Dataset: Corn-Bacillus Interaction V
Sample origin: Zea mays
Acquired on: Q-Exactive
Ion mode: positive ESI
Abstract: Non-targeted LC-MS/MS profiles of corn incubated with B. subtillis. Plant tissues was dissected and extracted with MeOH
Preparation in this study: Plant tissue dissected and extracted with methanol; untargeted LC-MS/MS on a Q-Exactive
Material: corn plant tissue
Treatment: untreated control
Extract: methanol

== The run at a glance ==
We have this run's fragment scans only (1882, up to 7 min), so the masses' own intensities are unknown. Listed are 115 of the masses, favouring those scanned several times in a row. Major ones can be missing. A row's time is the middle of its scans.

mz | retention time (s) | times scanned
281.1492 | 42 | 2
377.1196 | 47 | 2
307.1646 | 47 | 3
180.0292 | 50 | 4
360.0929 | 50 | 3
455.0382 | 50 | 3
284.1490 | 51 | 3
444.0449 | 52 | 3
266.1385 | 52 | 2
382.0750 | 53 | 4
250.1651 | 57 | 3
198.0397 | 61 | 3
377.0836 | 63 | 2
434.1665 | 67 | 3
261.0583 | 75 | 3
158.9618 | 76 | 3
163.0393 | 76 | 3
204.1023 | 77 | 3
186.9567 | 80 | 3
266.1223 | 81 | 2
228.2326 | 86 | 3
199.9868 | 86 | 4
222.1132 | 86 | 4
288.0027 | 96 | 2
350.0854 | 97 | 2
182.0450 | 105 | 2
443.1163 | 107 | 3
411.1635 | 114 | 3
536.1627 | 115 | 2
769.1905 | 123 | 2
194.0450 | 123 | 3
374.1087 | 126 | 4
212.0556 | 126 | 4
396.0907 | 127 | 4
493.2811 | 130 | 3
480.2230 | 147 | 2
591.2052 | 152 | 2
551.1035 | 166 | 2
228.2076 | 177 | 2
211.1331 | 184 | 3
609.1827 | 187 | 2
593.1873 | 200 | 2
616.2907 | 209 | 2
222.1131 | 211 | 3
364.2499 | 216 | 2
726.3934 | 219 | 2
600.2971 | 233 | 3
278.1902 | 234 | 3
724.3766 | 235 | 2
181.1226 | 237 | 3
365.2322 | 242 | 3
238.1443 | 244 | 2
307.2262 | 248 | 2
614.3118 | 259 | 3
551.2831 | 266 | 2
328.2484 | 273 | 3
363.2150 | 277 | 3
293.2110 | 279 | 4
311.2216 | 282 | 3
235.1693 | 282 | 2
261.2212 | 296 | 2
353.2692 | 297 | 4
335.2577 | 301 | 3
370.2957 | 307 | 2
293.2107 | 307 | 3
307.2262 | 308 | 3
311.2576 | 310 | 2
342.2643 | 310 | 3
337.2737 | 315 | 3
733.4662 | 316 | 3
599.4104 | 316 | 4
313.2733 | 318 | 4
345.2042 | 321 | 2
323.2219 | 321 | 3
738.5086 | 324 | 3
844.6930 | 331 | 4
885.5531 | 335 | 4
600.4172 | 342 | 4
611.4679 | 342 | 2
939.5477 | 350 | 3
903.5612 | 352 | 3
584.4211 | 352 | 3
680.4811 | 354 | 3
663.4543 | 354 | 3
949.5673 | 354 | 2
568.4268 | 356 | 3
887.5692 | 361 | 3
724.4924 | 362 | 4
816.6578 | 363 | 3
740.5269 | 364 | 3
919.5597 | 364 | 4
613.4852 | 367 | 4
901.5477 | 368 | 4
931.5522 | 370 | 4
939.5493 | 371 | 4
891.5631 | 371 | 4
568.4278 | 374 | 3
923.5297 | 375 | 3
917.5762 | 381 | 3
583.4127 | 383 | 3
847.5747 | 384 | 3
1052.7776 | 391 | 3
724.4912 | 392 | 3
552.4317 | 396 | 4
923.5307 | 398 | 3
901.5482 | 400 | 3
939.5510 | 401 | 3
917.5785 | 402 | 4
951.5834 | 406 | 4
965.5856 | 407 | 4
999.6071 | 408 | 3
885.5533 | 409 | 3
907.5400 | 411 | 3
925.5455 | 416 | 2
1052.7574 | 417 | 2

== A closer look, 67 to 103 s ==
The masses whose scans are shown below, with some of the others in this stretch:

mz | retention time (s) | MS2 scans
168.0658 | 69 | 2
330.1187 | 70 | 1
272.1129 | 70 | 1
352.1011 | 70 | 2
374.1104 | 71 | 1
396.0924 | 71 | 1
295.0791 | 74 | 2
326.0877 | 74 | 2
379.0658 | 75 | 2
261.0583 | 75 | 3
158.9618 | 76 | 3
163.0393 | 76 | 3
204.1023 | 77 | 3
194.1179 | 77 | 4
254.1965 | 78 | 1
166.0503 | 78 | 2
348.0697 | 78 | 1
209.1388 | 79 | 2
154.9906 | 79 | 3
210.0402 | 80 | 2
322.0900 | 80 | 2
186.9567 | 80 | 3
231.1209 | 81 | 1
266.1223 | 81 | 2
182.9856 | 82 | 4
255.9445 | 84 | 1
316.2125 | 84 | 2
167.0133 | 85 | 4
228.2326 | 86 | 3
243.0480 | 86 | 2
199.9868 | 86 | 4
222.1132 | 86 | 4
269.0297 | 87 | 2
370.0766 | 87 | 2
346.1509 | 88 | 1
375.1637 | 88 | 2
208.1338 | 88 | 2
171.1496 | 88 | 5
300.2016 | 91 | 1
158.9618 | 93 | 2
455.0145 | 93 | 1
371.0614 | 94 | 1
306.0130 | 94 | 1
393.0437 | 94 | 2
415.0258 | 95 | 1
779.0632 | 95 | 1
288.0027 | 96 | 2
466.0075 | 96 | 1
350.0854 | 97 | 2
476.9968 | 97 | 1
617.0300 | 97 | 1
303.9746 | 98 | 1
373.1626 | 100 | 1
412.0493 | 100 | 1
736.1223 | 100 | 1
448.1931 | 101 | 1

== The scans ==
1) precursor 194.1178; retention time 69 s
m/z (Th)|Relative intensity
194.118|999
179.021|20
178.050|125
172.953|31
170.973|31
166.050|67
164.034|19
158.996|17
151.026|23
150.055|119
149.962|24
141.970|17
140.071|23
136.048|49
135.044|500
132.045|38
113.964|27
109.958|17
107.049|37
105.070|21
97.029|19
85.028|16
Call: Ion C11H16NO2+, likely [M+H]+ of C11H15NO2; structure open.
Fragment ions:
- m/z 105.070 C8H9+ loss of C3H7NO2
- m/z 107.049 C7H7O+ loss of C4H9NO
- m/z 132.045 C8H6NO+
- m/z 135.044 C8H7O2+ loss of C3H9N
- m/z 140.071 C7H10NO2+ loss of C4H6
- m/z 150.055 C8H8NO2+ loss of C3H8
- m/z 194.118 C11H16NO2+ (precursor)

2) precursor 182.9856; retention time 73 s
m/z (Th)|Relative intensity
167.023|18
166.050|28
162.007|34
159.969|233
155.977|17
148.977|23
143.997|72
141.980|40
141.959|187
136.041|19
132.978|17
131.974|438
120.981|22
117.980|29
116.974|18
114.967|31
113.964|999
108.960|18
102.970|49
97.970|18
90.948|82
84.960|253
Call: Likely inorganic or metal-containing ion.

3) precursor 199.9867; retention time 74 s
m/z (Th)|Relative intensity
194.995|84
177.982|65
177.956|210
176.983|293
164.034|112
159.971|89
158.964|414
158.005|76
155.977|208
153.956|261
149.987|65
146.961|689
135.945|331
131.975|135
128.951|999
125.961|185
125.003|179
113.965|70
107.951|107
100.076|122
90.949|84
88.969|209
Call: Likely inorganic or metal-containing ion.

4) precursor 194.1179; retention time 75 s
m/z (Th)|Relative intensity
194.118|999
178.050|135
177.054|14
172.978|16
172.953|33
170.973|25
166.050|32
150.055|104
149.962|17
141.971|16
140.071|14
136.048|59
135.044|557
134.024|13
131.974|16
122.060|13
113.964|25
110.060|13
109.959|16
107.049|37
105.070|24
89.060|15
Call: Ion C11H16NO2+, likely [M+H]+ of C11H15NO2; structure open.
Fragment ions:
- m/z 105.070 C8H9+ loss of C3H7NO2
- m/z 107.049 C7H7O+ loss of C4H9NO
- m/z 135.044 C8H7O2+ loss of C3H9N
- m/z 150.055 C8H8NO2+ loss of C3H8
- m/z 194.118 C11H16NO2+ (precursor)

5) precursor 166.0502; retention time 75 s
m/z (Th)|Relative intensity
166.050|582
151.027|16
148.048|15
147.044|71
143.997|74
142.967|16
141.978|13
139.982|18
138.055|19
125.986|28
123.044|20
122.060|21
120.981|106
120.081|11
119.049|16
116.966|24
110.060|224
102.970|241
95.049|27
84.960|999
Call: Ion formula probably C8H8NO3+. Possibly formed in the source. Much of the strong signal is not assigned to this ion.

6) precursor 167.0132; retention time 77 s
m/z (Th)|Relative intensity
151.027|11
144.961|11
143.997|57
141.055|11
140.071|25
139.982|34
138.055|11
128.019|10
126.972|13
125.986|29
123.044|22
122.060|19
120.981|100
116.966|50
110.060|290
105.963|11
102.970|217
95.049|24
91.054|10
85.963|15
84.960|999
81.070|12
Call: Likely inorganic or metal-containing ion.

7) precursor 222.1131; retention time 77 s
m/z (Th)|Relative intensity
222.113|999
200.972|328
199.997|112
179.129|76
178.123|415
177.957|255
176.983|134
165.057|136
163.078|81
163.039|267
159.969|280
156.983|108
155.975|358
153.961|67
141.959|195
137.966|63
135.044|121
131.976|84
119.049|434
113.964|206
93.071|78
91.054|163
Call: The ion is C12H16NO3+.

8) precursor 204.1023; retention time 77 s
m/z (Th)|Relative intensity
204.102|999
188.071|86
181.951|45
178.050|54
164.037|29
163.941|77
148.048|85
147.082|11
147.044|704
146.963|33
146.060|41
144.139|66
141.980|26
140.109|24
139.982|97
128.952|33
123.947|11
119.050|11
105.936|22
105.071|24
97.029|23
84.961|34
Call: Ion C12H14NO2+, likely [M+H]+ of C12H13NO2; structure open.
Chance of each structure:
- N-cyclopropyl-3-(4-hydroxyphenyl)prop-2-enamide, O=C(C=Cc1ccc(O)cc1)NC1CC1 as [M+H]+ (0.46)
- 3-(4-hydroxyphenyl)-N-prop-2-enylprop-2-enamide, C=CCNC(=O)C=Cc1ccc(O)cc1 as [M+H]+ (0.04)
- 3-(4-hydroxyphenyl)-N-[(2R)-2-hydroxypropyl]prop-2-enamide, CC(O)CNC(=O)C=Cc1ccc(O)cc1 as [M+H-H2O]+ (0.04)
- other (0.46)
Fragment ions:
- m/z 146.060 C9H8NO+ loss of C3H6O
- m/z 147.044 C9H7O2+ loss of C3H7N
- m/z 188.071 C11H10NO2+ loss of CH4
- m/z 204.102 C12H14NO2+ (precursor)

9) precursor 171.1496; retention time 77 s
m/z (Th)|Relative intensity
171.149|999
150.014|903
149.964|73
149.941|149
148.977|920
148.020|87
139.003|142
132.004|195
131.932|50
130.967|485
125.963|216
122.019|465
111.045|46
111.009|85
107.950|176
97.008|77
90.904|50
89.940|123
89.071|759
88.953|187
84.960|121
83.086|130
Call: Ion formula probably C9H19N2O+. This scan alone may not settle the call. Much of the strong signal is not assigned to this ion.

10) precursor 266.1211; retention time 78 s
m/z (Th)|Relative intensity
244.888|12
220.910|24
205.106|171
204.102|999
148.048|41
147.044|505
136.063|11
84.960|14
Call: Ion C14H20NO2S+, likely [M]+ of C14H20NO2S; structure open.
Chance of each structure for C14H20NO2S [M]+:
- C[S+](C)CCCNC(=O)C=Cc1ccc(O)cc1 (in silico) (0.24)
- other (0.76)
Fragment ions:
- m/z 147.044 C9H7O2+
- m/z 204.102 C12H14NO2+ loss of C2H6S

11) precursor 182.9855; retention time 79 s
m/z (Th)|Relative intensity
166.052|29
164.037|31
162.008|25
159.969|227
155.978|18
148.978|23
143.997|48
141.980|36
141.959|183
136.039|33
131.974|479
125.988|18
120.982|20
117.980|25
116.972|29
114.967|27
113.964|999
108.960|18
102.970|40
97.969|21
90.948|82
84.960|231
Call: Likely inorganic or metal-containing ion.

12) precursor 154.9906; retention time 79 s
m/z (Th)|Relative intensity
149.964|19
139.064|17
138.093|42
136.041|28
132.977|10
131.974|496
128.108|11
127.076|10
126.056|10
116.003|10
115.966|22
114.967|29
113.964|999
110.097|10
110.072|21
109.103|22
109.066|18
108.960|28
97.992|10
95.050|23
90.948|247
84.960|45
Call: Likely inorganic or metal-containing ion.

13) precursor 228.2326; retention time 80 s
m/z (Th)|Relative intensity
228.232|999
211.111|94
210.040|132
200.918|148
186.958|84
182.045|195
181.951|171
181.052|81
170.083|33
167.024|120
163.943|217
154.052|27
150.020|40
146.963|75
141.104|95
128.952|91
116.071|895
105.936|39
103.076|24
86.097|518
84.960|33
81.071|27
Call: Ion formula probably C14H30NO+. This scan alone may not settle the call. Much of the strong signal is not assigned to this ion.

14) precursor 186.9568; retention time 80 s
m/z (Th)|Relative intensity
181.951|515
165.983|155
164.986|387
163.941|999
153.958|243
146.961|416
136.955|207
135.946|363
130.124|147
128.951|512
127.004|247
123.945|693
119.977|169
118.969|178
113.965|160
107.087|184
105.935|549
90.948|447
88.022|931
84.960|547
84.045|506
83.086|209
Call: Likely inorganic or metal-containing ion.

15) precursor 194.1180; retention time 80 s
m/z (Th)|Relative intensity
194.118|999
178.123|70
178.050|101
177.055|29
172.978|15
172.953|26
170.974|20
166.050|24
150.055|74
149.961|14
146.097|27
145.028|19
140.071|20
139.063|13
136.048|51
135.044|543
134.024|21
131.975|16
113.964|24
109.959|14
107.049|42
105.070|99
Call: Ion C11H16NO2+, likely [M+H]+ of C11H15NO2; structure open.
Fragment ions:
- m/z 105.070 C8H9+ loss of C3H7NO2
- m/z 107.049 C7H7O+ loss of C4H9NO
- m/z 135.044 C8H7O2+ loss of C3H9N
- m/z 146.097 C10H12N+ loss of CH4O2
- m/z 150.055 C8H8NO2+ loss of C3H8
- m/z 194.118 C11H16NO2+ (precursor)

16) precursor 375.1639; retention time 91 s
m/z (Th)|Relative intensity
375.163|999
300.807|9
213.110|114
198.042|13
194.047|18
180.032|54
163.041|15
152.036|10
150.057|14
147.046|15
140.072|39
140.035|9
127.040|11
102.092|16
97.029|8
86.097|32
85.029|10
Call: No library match. No formula scored well. Fragments with one fitting formula: 97.029 C5H5O2+, 86.097 C5H12N+. Often a marker: 86.097 (leucine or isoleucine immonium); isomers are possible.

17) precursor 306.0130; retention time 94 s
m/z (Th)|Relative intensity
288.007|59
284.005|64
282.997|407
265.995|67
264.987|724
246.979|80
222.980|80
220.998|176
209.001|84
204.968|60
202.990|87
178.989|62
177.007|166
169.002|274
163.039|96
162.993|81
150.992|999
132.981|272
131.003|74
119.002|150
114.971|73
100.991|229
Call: Likely iron adduct ion: FeC6H15N2O7Na+.

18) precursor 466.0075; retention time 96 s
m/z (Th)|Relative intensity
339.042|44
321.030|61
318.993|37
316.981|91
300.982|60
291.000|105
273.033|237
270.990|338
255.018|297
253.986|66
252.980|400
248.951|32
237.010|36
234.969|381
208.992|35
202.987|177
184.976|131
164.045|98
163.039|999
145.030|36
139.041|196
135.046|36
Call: Likely calcium adduct ion: CaC18H13NO10Na+.

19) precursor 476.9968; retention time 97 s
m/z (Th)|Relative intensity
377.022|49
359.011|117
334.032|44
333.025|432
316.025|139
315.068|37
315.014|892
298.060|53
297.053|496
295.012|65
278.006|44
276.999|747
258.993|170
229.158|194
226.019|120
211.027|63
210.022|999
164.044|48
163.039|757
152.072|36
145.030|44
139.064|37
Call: Tentatively Sitaxsentan, Cc1cc2c(cc1CC(=O)c1sccc1S(=O)(=O)Nc1onc(C)c1Cl)OCO2 (C18H15ClN2O6S2, [M+Na]+).
Chance of each structure for C18H15ClN2O6S2 [M+Na]+:
- Sitaxsentan, Cc1cc2c(cc1CC(=O)c1sccc1S(=O)(=O)Nc1onc(C)c1Cl)OCO2 (0.54)
- other (0.46)
Fragment ions:
- m/z 163.039 C9H7O3+
- m/z 210.022 C9H8NO3S+
- m/z 298.060 C15H14ClNNaO2+

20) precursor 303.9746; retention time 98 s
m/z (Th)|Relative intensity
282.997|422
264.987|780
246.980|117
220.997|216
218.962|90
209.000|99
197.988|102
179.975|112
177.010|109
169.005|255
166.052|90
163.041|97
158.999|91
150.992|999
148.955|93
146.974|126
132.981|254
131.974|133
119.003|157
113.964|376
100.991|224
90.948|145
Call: Likely inorganic or metal-containing ion.

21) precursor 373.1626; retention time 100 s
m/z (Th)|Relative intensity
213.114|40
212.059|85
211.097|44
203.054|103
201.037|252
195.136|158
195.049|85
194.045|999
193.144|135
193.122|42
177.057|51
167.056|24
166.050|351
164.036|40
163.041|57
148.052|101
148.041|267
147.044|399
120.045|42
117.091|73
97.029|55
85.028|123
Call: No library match. No formula scored well. Fragments with one fitting formula: 117.091 C6H13O2+, 85.028 C4H5O2+.

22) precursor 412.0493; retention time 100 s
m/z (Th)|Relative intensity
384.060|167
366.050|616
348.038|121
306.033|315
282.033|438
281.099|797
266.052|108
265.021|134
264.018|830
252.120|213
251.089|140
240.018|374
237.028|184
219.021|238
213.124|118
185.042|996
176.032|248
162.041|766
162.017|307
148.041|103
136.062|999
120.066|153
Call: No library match. No formula scored well. Fragments with one fitting formula: 162.041 C6H4N5O+, 136.062 C5H6N5+, 120.066 C4H10NO3+. Often a marker: 136.062 (protonated adenine); isomers are possible.

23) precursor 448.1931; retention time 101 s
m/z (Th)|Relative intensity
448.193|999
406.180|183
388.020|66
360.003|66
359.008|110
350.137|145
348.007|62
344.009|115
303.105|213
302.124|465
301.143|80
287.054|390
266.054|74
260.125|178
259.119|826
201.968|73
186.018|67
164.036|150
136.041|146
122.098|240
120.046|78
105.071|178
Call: Ion C19H26N7O6+, likely [M+H]+ of C19H25N7O6; structure open. Likely class: Carboxylic acids and derivatives. This scan alone may not settle the call.
Chance of each structure for C19H25N7O6 [M+H]+:
- NC1=NC2NCC(CNc3ccc(C(=O)NC(CCC(=O)O)C(=O)O)cc3)NC2C(=O)N1 (0.42)
- other (0.58)
Fragment ions:
- m/z 302.124 C14H16N5O3+
- m/z 303.105 C9H15N6O6+
- m/z 350.137 C17H16N7O2+
- m/z 448.193 C19H26N7O6+ (precursor)

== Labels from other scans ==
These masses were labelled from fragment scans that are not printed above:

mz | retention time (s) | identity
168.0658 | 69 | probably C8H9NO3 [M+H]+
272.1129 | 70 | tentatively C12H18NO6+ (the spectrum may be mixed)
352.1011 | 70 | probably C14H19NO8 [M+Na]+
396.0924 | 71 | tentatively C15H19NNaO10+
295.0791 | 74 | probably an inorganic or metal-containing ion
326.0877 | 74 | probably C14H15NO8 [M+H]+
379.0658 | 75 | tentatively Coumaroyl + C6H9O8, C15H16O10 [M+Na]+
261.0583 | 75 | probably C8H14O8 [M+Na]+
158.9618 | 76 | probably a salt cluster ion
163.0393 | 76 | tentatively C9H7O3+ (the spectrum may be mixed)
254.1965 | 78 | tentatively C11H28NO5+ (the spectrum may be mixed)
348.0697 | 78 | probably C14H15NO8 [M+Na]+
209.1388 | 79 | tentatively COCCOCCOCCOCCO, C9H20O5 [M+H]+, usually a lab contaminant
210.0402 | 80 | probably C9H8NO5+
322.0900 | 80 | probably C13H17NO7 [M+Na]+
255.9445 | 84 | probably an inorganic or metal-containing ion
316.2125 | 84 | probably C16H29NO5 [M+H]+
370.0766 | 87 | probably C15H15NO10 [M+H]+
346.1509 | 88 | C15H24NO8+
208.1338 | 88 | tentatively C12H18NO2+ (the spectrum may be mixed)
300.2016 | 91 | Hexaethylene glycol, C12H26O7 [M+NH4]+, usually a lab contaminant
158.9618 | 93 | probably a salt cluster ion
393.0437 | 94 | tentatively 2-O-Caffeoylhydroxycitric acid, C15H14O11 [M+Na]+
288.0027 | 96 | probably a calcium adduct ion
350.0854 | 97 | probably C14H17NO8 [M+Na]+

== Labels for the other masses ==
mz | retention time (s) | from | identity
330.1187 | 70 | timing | probably [M+H]+ of the molecule that gives 352.1011 (C14H19NO8)
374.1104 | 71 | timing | probably [M+NH4]+ of the molecule that gives 379.0658 (tentatively Coumaroyl + C6H9O8)
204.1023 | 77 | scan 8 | probably C12H13NO2 [M+H]+
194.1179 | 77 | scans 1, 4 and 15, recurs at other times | probably C11H15NO2 [M+H]+ (perhaps background, or a peak's tail)
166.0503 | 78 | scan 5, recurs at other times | tentatively C8H8NO3+ (the spectrum may be mixed) (perhaps background, or a peak's tail)
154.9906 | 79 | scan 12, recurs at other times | probably an inorganic or metal-containing ion (perhaps background, or a peak's tail)
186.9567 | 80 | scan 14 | probably an inorganic or metal-containing ion
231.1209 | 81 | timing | probably [M+Na]+ of the molecule that gives 209.1388 (tentatively COCCOCCOCCOCCO), usually a lab contaminant
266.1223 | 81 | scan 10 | probably C14H20NO2S [M]+
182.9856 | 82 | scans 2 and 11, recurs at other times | probably an inorganic or metal-containing ion (perhaps background, or a peak's tail)
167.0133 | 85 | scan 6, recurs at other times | probably an inorganic or metal-containing ion (perhaps background, or a peak's tail)
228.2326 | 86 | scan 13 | tentatively C14H30NO+ (the spectrum may be mixed)
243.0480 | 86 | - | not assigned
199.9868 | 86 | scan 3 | probably an inorganic or metal-containing ion
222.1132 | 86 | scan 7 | probably C12H16NO3+
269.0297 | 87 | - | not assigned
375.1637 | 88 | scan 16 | not assigned
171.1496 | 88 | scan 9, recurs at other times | tentatively C9H19N2O+ (the spectrum may be mixed) (perhaps background, or a peak's tail)
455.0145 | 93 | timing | probably [M+H]+ of the molecule that gives 476.9968 (tentatively Sitaxsentan)
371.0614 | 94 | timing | probably [M+H]+ of the molecule that gives 393.0437 (tentatively 2-O-Caffeoylhydroxycitric acid)
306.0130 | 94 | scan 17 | probably an iron adduct ion
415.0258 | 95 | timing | probably [M+2Na-H]+ of the molecule that gives 393.0437 (tentatively 2-O-Caffeoylhydroxycitric acid)
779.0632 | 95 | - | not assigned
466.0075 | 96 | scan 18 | probably a calcium adduct ion
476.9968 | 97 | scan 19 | tentatively Sitaxsentan, C18H15ClN2O6S2 [M+Na]+
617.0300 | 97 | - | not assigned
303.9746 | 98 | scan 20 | probably an inorganic or metal-containing ion
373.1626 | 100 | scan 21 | not assigned
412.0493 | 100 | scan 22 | not assigned
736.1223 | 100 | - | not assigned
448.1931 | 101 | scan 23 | probably C19H25N7O6 [M+H]+

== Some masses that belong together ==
- At 70 s, 2 masses probably come from one molecule, C14H19NO8: 352.1011 [M+Na]+ and 330.1187 [M+H]+.
- At 75 s, 2 masses probably come from one molecule, tentatively Coumaroyl + C6H9O8 (C15H16O10): 379.0658 [M+Na]+ and 374.1104 [M+NH4]+.
- At 79 s, 2 masses probably come from one molecule, tentatively COCCOCCOCCOCCO (C9H20O5), usually a lab contaminant: 209.1388 [M+H]+ and 231.1209 [M+Na]+.
- At 94 s, 3 masses probably come from one molecule, tentatively 2-O-Caffeoylhydroxycitric acid (C15H14O11): 393.0437 [M+Na]+, 371.0614 [M+H]+ and 415.0258 [M+2Na-H]+.
- At 97 s, 2 masses probably come from one molecule, tentatively Sitaxsentan (C18H15ClN2O6S2): 476.9968 [M+Na]+ and 455.0145 [M+H]+.